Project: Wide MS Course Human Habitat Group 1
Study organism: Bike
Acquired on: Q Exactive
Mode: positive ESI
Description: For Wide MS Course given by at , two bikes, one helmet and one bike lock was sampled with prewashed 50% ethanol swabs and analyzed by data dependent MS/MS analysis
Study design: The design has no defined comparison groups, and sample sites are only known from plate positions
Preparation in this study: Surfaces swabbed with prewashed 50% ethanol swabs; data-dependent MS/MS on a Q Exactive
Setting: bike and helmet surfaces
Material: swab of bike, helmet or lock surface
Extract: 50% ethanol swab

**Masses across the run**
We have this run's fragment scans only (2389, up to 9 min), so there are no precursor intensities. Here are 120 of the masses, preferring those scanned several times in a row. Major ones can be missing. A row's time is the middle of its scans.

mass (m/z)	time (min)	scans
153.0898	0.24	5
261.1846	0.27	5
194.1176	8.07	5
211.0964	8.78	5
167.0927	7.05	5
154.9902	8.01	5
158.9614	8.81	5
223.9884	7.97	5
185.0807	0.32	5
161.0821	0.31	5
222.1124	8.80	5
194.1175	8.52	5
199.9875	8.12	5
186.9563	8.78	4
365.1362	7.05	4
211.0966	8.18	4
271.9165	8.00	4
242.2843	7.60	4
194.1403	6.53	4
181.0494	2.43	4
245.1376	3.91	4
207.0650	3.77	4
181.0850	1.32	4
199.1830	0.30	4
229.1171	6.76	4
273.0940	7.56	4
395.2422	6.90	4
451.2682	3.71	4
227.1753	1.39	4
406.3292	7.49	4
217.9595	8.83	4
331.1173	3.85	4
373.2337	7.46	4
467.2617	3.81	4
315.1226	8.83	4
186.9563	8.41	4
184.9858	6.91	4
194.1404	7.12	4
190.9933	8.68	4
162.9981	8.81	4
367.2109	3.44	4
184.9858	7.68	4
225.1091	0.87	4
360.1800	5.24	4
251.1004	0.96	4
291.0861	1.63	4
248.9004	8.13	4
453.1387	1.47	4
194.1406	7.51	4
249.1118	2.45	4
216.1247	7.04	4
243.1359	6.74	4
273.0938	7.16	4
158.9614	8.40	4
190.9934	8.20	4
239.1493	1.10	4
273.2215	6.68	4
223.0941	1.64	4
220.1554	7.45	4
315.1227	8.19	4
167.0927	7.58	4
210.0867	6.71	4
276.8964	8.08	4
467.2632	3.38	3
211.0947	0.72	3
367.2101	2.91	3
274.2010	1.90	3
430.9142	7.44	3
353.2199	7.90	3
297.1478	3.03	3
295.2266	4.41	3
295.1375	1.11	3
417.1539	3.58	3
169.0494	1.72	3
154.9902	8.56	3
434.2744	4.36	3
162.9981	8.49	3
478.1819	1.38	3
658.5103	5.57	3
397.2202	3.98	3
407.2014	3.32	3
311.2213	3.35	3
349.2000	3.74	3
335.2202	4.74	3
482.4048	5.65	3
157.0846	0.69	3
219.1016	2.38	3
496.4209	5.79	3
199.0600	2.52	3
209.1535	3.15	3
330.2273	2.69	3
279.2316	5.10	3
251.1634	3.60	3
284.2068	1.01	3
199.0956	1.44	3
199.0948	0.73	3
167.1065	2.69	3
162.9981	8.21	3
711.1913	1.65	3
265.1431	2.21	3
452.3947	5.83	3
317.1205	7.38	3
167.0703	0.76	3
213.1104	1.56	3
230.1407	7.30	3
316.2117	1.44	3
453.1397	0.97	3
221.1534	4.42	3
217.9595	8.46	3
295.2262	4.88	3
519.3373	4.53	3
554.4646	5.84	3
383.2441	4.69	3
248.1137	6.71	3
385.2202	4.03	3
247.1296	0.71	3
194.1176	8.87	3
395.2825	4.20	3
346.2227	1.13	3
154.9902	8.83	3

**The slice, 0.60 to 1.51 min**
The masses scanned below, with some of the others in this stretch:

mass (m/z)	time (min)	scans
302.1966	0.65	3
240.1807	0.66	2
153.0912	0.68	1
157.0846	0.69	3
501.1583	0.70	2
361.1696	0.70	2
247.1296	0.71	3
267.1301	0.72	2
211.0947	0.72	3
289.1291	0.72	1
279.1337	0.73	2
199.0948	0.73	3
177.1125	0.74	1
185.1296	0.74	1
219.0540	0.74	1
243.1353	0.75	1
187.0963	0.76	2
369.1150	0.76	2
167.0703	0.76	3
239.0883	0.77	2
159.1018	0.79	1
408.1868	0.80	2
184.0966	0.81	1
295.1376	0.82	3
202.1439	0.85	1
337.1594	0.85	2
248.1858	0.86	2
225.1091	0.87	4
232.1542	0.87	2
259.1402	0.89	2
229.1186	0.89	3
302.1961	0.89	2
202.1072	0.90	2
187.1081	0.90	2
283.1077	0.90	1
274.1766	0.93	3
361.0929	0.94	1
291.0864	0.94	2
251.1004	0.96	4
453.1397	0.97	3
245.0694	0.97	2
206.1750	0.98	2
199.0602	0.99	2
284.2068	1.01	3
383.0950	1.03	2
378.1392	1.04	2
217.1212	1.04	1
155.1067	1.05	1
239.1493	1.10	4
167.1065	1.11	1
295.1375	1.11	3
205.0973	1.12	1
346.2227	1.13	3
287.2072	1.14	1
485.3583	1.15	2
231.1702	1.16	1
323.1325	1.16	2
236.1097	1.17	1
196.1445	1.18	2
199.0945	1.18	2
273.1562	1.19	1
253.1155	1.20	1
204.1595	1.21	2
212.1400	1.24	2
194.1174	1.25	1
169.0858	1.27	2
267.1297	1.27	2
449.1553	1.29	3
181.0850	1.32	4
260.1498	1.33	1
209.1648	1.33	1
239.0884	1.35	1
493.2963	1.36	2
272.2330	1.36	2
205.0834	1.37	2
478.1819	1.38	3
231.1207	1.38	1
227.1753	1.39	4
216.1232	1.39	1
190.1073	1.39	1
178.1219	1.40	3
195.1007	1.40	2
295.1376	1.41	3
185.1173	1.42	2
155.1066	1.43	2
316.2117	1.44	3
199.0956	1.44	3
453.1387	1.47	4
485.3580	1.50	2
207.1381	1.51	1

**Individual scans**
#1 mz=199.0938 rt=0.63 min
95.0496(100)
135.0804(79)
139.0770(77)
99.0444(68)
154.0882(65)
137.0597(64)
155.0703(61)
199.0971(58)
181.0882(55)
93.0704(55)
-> Fragments with one fitting formula: 155.0703 C8H11O3+. Formula: undetermined. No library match.

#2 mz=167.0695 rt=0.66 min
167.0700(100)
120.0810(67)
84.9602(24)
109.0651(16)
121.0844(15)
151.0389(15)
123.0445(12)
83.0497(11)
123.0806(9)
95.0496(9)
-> Fragments with one fitting formula: 123.0445 C7H7O2+, 109.0651 C7H9O+, 95.0496 C6H7O+, 83.0497 C5H7O+. Formula: undetermined. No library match.

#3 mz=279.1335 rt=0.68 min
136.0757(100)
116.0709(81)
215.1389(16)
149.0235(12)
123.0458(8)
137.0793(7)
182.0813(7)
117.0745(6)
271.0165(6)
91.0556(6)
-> Likely formula C14H18N2O4 ([M+H]+, ion C14H19N2O4+). Likely class: Carboxylic acids and derivatives. A better scan would help confirm this.
Possible structures for C14H18N2O4 [M+H]+ (probability):
tyrosyl-proline, NC(Cc1ccc(O)cc1)C(=O)N1CCCC1C(=O)O: 0.16
none of these: 0.84
Fragment ions:
116.0709 = C5H10NO2+ loss of C9H9NO2
136.0757 = C8H10NO+ loss of C6H9NO3
149.0235 = C8H5O3+ loss of C6H14N2O
182.0813 = C9H12NO3+ loss of C5H7NO

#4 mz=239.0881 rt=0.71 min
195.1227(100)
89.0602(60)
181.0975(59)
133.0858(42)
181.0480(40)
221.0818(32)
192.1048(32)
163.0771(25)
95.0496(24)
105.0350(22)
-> Fragments with one fitting formula: 95.0496 C6H7O+, 89.0602 C4H9O2+. Often a marker: 89.0602 (polyethylene glycol unit); isomers are possible. Formula: undetermined. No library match.

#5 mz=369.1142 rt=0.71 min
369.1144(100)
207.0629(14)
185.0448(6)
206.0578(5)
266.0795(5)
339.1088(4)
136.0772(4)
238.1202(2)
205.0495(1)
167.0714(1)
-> Likely formula C15H22O9 ([M+Na]+, ion C15H22NaO9+).
Fragment ions:
167.0714 = C9H11O3+
185.0448 = C8H9O5+ loss of C7H13NaO4
207.0629 = C9H12NaO4+ loss of C6H10O5
238.1202 = C13H18O4+•
266.0795 = C13H14O6+•
369.1144 = C15H22NaO9+ (precursor)

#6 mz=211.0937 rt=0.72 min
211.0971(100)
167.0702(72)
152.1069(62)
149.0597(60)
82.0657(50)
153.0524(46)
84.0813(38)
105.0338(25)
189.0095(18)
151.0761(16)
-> Formula: undetermined. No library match.

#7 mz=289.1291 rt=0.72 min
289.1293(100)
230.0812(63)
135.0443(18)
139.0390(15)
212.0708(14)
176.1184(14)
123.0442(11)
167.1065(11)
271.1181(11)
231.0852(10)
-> Likely formula C14H16N4O3 ([M+H]+, ion C14H17N4O3+).
Fragment ions:
123.0442 = C7H7O2+ loss of C7H10N4O
135.0443 = C8H7O2+ loss of C6H10N4O
139.0390 = C7H7O3+ loss of C7H10N4
167.1065 = C10H15O2+ loss of C4H2N4O
176.1184 = C10H14N3+ loss of C4H3NO3
212.0708 = C13H10NO2+ loss of CH7N3O
230.0812 = C13H12NO3+ loss of CH5N3
271.1181 = C14H15N4O2+ loss of H2O
289.1293 = C14H17N4O3+ (precursor)

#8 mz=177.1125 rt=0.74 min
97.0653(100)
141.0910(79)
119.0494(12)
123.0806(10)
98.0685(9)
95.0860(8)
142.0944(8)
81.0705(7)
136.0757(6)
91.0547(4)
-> Likely formula C8H16O4 ([M+H]+, ion C8H17O4+).
Possible structures for C8H16O4 [M+H]+ (probability):
CC(O)C1(O)CCC(O)OC1C (in silico): 0.18
2,3-Dihydropyrenophorolic acid, CC(O)CCC(O)CCC(=O)O: 0.04
none of these: 0.78
Fragment ions:
81.0705 = C6H9+
91.0547 = C7H7+
95.0860 = C7H11+
97.0653 = C6H9O+
141.0910 = C8H13O2+ loss of 2 H2O

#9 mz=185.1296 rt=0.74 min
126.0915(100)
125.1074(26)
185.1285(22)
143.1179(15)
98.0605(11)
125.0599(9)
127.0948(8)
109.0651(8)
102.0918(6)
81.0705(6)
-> Fragments with one fitting formula: 143.1179 C7H15N2O+, 126.0915 C7H12NO+, 125.0599 C7H9O2+, 109.0651 C7H9O+, 102.0918 C5H12NO+, 98.0605 C5H8NO+, 81.0705 C6H9+. Formula: undetermined. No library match.

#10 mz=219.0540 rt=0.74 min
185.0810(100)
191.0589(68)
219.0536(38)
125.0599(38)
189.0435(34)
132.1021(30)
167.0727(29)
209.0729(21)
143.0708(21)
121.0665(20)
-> Probably not a sample metabolite as such: iron adduct ion, FeC5H15N4O2+. A better scan would help confirm this.

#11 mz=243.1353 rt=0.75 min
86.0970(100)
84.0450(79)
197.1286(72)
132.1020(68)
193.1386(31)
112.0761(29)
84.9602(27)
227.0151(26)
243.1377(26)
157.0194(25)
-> Fragments with one fitting formula: 132.1020 C6H14NO2+, 112.0761 C6H10NO+, 86.0970 C5H12N+, 84.0450 C4H6NO+. Often a marker: 86.0970 (leucine or isoleucine immonium), 84.0450 (glutamate or glutamine fragment); isomers are possible. Formula: undetermined. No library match.

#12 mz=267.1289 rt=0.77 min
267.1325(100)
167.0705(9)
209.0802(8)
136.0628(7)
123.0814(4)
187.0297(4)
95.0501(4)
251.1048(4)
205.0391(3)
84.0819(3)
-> Formula: undetermined. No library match.

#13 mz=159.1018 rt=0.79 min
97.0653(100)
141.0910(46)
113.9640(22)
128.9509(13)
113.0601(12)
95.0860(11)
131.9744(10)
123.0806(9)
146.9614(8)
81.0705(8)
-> Likely formula C8H14O3 ([M+H]+, ion C8H15O3+).
Fragment ions:
81.0705 = C6H9+ loss of C2H6O3
95.0860 = C7H11+ loss of CH2O2 + H2O
97.0653 = C6H9O+ loss of C2H6O2
113.0601 = C6H9O2+ loss of C2H6O
141.0910 = C8H13O2+ loss of H2O

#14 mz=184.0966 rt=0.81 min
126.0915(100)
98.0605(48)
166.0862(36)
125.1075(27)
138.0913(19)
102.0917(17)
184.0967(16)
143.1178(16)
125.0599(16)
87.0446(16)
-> Ion formula C9H14NO3+; adduct and structure open.
Fragment ions:
87.0446 = C4H7O2+ loss of C5H7NO
98.0605 = C5H8NO+ loss of C4H6O2
102.0917 = C5H12NO+ loss of C4H2O2
125.0599 = C7H9O2+ loss of C2H5NO
126.0915 = C7H12NO+ loss of C2H2O2
138.0913 = C8H12NO+ loss of CH2O2
166.0862 = C9H12NO2+ loss of H2O
184.0967 = C9H14NO3+ (precursor)

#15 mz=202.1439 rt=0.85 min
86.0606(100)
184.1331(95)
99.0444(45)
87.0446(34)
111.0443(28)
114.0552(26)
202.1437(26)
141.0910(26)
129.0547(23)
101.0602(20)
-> Likely formula C10H19NO3 ([M+H]+, ion C10H20NO3+).
Fragment ions:
86.0606 = C4H8NO+ loss of C6H12O2
87.0446 = C4H7O2+ loss of C6H13NO
99.0444 = C5H7O2+ loss of C5H13NO
101.0602 = C5H9O2+ loss of C5H11NO
111.0443 = C6H7O2+
114.0552 = C5H8NO2+ loss of C5H12O
129.0547 = C6H9O3+ loss of C4H11N
141.0910 = C8H13O2+ loss of C2H7NO
184.1331 = C10H18NO2+ loss of H2O
202.1437 = C10H20NO3+ (precursor)

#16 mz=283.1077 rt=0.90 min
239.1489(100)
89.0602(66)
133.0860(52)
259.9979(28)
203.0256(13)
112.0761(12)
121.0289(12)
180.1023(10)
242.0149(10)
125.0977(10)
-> Tentative composition C16H15N2O3+. The call may need more than this one scan.

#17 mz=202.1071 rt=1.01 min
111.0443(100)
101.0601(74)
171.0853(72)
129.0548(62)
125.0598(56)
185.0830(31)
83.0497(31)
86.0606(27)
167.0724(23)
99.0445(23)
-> Ion formula C9H16NO4+; adduct and structure open. May be an in-source fragment.
Fragment ions:
83.0497 = C5H7O+ loss of C4H9NO3
99.0445 = C5H7O2+ loss of C4H9NO2
101.0601 = C5H9O2+ loss of C4H7NO2
111.0443 = C6H7O2+ loss of C3H9NO2
125.0598 = C7H9O2+ loss of C2H7NO2
129.0548 = C6H9O3+ loss of C3H7NO

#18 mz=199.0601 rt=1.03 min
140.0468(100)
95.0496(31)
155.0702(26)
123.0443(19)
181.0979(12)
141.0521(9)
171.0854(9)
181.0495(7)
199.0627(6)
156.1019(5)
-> Level 3: C9H10O5 | [M+H]+ | Syringic acid or isomer | COc1cc(C(=O)O)cc(OC)c1O. Class: Benzenoids > Benzene and substituted derivatives.
Fragment ions:
95.0496 = C6H7O+ loss of C3H4O4
123.0443 = C7H7O2+ loss of C2H4O3
140.0468 = C7H8O3+•
155.0702 = C8H11O3+ loss of CO2
181.0495 = C9H9O4+ loss of H2O

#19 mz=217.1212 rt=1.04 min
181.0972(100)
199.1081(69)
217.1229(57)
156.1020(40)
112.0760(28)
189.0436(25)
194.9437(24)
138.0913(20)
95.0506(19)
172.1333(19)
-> Formula: undetermined. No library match.

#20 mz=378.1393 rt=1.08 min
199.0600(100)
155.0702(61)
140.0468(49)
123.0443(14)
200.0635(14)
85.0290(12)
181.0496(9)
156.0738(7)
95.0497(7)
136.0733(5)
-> [M+NH4]+ of C15H20O10: Glucosyringic acid, COc1cc(C(=O)O)cc(OC)c1OC1OC(CO)C(O)C(O)C1O, or an isomer much like it. Likely class: Tannins.
Possible structures for C15H20O10 [M+NH4]+ (probability):
Glucosyringic acid, COc1cc(C(=O)O)cc(OC)c1OC1OC(CO)C(O)C(O)C1O: 0.40
Benzoic acid + 1O, 2MeO, O-Hex, COc1cc(C(=O)OC2OC(CO)C(O)C(O)C2O)cc(OC)c1O: 0.12
none of these: 0.48
Fragment ions:
85.0290 = C4H5O2+
95.0497 = C6H7O+
123.0443 = C7H7O2+
140.0468 = C7H8O3+•
155.0702 = C8H11O3+
181.0496 = C9H9O4+ loss of C6H15NO6
199.0600 = C9H11O5+ loss of C6H13NO5

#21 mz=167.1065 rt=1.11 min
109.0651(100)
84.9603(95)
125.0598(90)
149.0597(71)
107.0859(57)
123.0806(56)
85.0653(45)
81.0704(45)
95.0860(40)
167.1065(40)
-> Likely formula C10H14O2 ([M+H]+, ion C10H15O2+).
Fragment ions:
81.0704 = C6H9+ loss of C4H6O2
85.0653 = C5H9O+ loss of C5H6O
95.0860 = C7H11+ loss of C3H4O2
107.0859 = C8H11+ loss of C2H4O2
109.0651 = C7H9O+ loss of C3H6O
125.0598 = C7H9O2+ loss of C3H6
167.1065 = C10H15O2+ (precursor)

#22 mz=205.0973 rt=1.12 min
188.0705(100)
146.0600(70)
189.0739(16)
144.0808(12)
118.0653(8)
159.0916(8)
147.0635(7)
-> C11H12N2O2, seen as [M+H]+. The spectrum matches Tryptophan, NC(Cc1c[nH]c2ccccc12)C(=O)O (MSI level 2). The spectrum does not separate it from O=C(O)CNCc1c[nH]c2ccccc12. Class: Organoheterocyclic compounds / Indoles and derivatives.
Fragment ions:
118.0653 = C8H8N+ loss of C3H5NO2
144.0808 = C10H10N+ loss of CH3NO2
146.0600 = C9H8NO+ loss of C2H5NO
159.0916 = C10H11N2+ loss of CH2O2
188.0705 = C11H10NO2+ loss of NH3

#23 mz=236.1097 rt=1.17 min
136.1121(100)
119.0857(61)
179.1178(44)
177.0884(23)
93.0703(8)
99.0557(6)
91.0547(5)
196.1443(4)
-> Fragments with one fitting formula: 136.1121 C9H14N+, 119.0857 C9H11+, 93.0703 C7H9+. Formula: undetermined. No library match.

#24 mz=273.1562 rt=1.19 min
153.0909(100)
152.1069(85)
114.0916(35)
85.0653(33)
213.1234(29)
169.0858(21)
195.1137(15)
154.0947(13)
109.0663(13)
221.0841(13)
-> Fragments with one fitting formula: 114.0916 C6H12NO+, 85.0653 C5H9O+. Formula: undetermined. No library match.

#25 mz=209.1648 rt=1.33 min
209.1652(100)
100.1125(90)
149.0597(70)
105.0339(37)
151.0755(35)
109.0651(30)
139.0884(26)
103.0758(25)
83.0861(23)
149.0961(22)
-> Tentative composition C12H21N2O+. A better scan would help confirm this.

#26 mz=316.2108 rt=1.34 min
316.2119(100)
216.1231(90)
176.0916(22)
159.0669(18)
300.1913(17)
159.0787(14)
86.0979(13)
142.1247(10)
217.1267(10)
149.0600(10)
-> Likely formula C16H29NO5 ([M+H]+, ion C16H30NO5+).
Possible structures for C16H29NO5 [M+H]+ (probability):
COC(=O)CCC(=O)OCCN1C(C)(C)CC(O)CC1(C)C: 0.43
C=C(CC(=O)OC)OOCCN1C(C)(C)CC(O)CC1(C)C: 0.15
none of these: 0.42
Fragment ions:
149.0600 = C9H9O2+
176.0916 = C7H14NO4+ loss of C9H16O
216.1231 = C10H18NO4+ loss of C6H12O
316.2119 = C16H30NO5+ (precursor)

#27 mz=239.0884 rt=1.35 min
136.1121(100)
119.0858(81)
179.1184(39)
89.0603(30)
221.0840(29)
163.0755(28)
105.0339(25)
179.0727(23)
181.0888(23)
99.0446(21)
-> Tentative composition C10H16NaO5+. Another ion of the same compound would help confirm this. Some main peaks are unassigned, so the spectrum may be mixed.

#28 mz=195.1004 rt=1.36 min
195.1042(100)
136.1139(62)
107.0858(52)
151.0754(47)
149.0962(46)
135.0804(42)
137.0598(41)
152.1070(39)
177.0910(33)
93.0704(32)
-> Losses from the precursor: H2O to 177.0910, CH2O2 to 149.0962. Fragments with one fitting formula: 149.0962 C10H13O+, 107.0858 C8H11+, 93.0704 C7H9+. Formula: undetermined. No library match.

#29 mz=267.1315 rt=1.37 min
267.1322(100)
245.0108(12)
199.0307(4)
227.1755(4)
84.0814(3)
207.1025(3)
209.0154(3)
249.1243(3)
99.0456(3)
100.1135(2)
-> Fragments with one fitting formula: 84.0814 C5H10N+. Often a marker: 84.0814 (lysine or pipecolate immonium); isomers are possible. Formula: undetermined. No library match.

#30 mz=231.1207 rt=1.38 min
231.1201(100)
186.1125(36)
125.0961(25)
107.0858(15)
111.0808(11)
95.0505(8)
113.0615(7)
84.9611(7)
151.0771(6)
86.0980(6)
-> Fragments with one fitting formula: 107.0858 C8H11+. Formula: undetermined. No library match.

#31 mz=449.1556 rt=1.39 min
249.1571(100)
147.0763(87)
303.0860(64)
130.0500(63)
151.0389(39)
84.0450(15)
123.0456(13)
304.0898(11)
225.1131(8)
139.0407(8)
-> Likely formula C21H24N2O9 ([M+H]+, ion C21H25N2O9+).
Possible structures for C21H24N2O9 [M+H]+ (probability):
NC(=O)CCC(NCc1c(O)cc(O)c2c1OC(c1ccc(O)c(O)c1)C(O)C2)C(=O)O (in silico): 0.15
none of these: 0.85
Fragment ions:
84.0450 = C4H6NO+
130.0500 = C5H8NO3+
147.0763 = C5H11N2O3+
151.0389 = C8H7O3+
225.1131 = C12H17O4+
303.0860 = C16H15O6+ loss of C5H10N2O3

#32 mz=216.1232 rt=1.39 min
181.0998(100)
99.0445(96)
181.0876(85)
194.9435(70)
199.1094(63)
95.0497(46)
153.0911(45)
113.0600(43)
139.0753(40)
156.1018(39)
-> Ion formula C10H18NO4+; adduct and structure open. May be an in-source fragment.

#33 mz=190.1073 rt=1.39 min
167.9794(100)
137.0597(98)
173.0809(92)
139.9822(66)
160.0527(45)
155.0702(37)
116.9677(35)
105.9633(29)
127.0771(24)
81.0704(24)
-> Likely formula C8H12O4 ([M+NH4]+, ion C8H16NO4+). Some main peaks are unassigned, so the spectrum may be mixed.

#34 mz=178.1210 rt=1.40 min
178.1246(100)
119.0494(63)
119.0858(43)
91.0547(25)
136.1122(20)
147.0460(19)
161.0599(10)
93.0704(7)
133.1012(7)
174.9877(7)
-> Fragments with one fitting formula: 136.1122 C9H14N+, 133.1012 C10H13+, 119.0858 C9H11+. Formula: undetermined. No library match.

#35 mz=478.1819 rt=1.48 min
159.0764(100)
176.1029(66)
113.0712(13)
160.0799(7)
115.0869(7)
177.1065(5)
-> Fragments with one fitting formula: 159.0764 C6H11N2O3+, 115.0869 C5H11N2O+, 113.0712 C5H9N2O+. Formula: undetermined. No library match.

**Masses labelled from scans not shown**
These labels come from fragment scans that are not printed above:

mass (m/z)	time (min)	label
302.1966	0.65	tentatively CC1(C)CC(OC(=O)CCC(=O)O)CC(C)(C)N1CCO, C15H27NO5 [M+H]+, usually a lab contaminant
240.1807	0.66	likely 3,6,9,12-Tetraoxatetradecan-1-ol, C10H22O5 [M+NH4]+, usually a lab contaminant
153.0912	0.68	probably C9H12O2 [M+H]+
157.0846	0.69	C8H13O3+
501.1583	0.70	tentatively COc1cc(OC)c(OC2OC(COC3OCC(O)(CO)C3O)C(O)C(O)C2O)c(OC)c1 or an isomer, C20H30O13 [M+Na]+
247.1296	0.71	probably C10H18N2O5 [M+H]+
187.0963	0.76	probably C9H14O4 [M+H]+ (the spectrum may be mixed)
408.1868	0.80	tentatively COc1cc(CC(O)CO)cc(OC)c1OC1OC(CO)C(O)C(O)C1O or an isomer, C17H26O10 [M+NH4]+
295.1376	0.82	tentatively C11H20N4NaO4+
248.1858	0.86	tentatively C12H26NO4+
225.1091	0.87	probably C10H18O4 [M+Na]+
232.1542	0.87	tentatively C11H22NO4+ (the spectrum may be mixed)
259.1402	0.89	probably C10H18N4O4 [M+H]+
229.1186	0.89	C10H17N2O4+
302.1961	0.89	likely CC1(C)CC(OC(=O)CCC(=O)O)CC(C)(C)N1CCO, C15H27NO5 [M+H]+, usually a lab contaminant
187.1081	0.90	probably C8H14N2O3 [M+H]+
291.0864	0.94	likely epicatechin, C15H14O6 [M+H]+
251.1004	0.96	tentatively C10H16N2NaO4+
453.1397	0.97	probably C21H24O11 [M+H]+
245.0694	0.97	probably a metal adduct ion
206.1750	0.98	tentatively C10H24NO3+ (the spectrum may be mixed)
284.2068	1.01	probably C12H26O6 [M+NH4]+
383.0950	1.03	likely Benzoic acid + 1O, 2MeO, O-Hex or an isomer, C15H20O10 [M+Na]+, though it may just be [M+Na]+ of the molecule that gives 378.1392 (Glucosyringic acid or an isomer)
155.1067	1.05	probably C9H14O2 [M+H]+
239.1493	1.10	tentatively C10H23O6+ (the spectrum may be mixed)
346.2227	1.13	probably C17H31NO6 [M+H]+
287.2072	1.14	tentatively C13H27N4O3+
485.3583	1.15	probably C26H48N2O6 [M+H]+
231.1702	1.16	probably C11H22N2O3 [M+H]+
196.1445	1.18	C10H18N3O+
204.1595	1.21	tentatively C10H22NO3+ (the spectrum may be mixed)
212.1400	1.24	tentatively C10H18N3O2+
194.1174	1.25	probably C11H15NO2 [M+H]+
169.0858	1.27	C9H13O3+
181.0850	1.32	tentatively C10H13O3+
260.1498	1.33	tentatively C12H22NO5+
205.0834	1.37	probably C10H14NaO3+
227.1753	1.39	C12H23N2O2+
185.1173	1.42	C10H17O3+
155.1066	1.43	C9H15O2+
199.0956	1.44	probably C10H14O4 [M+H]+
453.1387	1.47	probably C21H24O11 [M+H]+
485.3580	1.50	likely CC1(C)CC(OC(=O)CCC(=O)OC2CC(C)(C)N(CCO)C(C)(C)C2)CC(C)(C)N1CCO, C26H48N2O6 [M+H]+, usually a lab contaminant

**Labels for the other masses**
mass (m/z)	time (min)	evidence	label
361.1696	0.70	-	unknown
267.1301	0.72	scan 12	unknown
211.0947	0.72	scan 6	unknown
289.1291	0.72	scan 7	probably C14H16N4O3 [M+H]+
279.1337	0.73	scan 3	probably C14H18N2O4 [M+H]+
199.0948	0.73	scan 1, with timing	probably [M+Na]+ of the molecule that gives 177.1125 (C8H16O4)
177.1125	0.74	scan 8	probably C8H16O4 [M+H]+
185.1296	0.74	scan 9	unknown
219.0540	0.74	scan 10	probably an iron adduct ion
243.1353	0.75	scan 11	unknown
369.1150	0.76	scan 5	probably C15H22O9 [M+Na]+
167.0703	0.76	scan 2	unknown
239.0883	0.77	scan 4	unknown
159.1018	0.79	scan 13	probably C8H14O3 [M+H]+
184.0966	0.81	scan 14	C9H14NO3+
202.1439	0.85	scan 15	probably C10H19NO3 [M+H]+
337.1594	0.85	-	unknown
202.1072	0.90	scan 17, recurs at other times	C9H16NO4+ (perhaps background, or a peak's tail)
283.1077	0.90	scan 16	tentatively C16H15N2O3+
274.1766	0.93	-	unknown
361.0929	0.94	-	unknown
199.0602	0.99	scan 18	tentatively Syringic acid or an isomer, C9H10O5 [M+H]+
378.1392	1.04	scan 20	Glucosyringic acid or an isomer, C15H20O10 [M+NH4]+
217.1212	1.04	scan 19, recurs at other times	unknown (perhaps background, or a peak's tail)
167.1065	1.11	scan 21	probably C10H14O2 [M+H]+
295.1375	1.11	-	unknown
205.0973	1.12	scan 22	putatively Tryptophan or an isomer, C11H12N2O2 [M+H]+
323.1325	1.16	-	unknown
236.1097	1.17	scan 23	unknown
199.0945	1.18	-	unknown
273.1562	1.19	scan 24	unknown
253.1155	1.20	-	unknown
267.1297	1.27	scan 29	unknown
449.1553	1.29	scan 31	probably C21H24N2O9 [M+H]+
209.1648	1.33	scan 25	tentatively C12H21N2O+
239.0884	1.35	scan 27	tentatively C10H16NaO5+ (the spectrum may be mixed)
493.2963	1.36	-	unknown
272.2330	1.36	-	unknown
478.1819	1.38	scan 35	unknown
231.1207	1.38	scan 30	unknown
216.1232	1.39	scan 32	probably C10H18NO4+
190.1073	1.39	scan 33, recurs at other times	probably C8H12O4 [M+NH4]+ (the spectrum may be mixed) (perhaps background, or a peak's tail)
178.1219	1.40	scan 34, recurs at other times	unknown (perhaps background, or a peak's tail)
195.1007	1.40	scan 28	unknown
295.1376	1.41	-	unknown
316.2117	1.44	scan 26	probably C16H29NO5 [M+H]+
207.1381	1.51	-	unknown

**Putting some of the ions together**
- At 0.74 min, 2 masses probably come from one molecule, C8H16O4: 177.1125 [M+H]+ and 199.0948 [M+Na]+.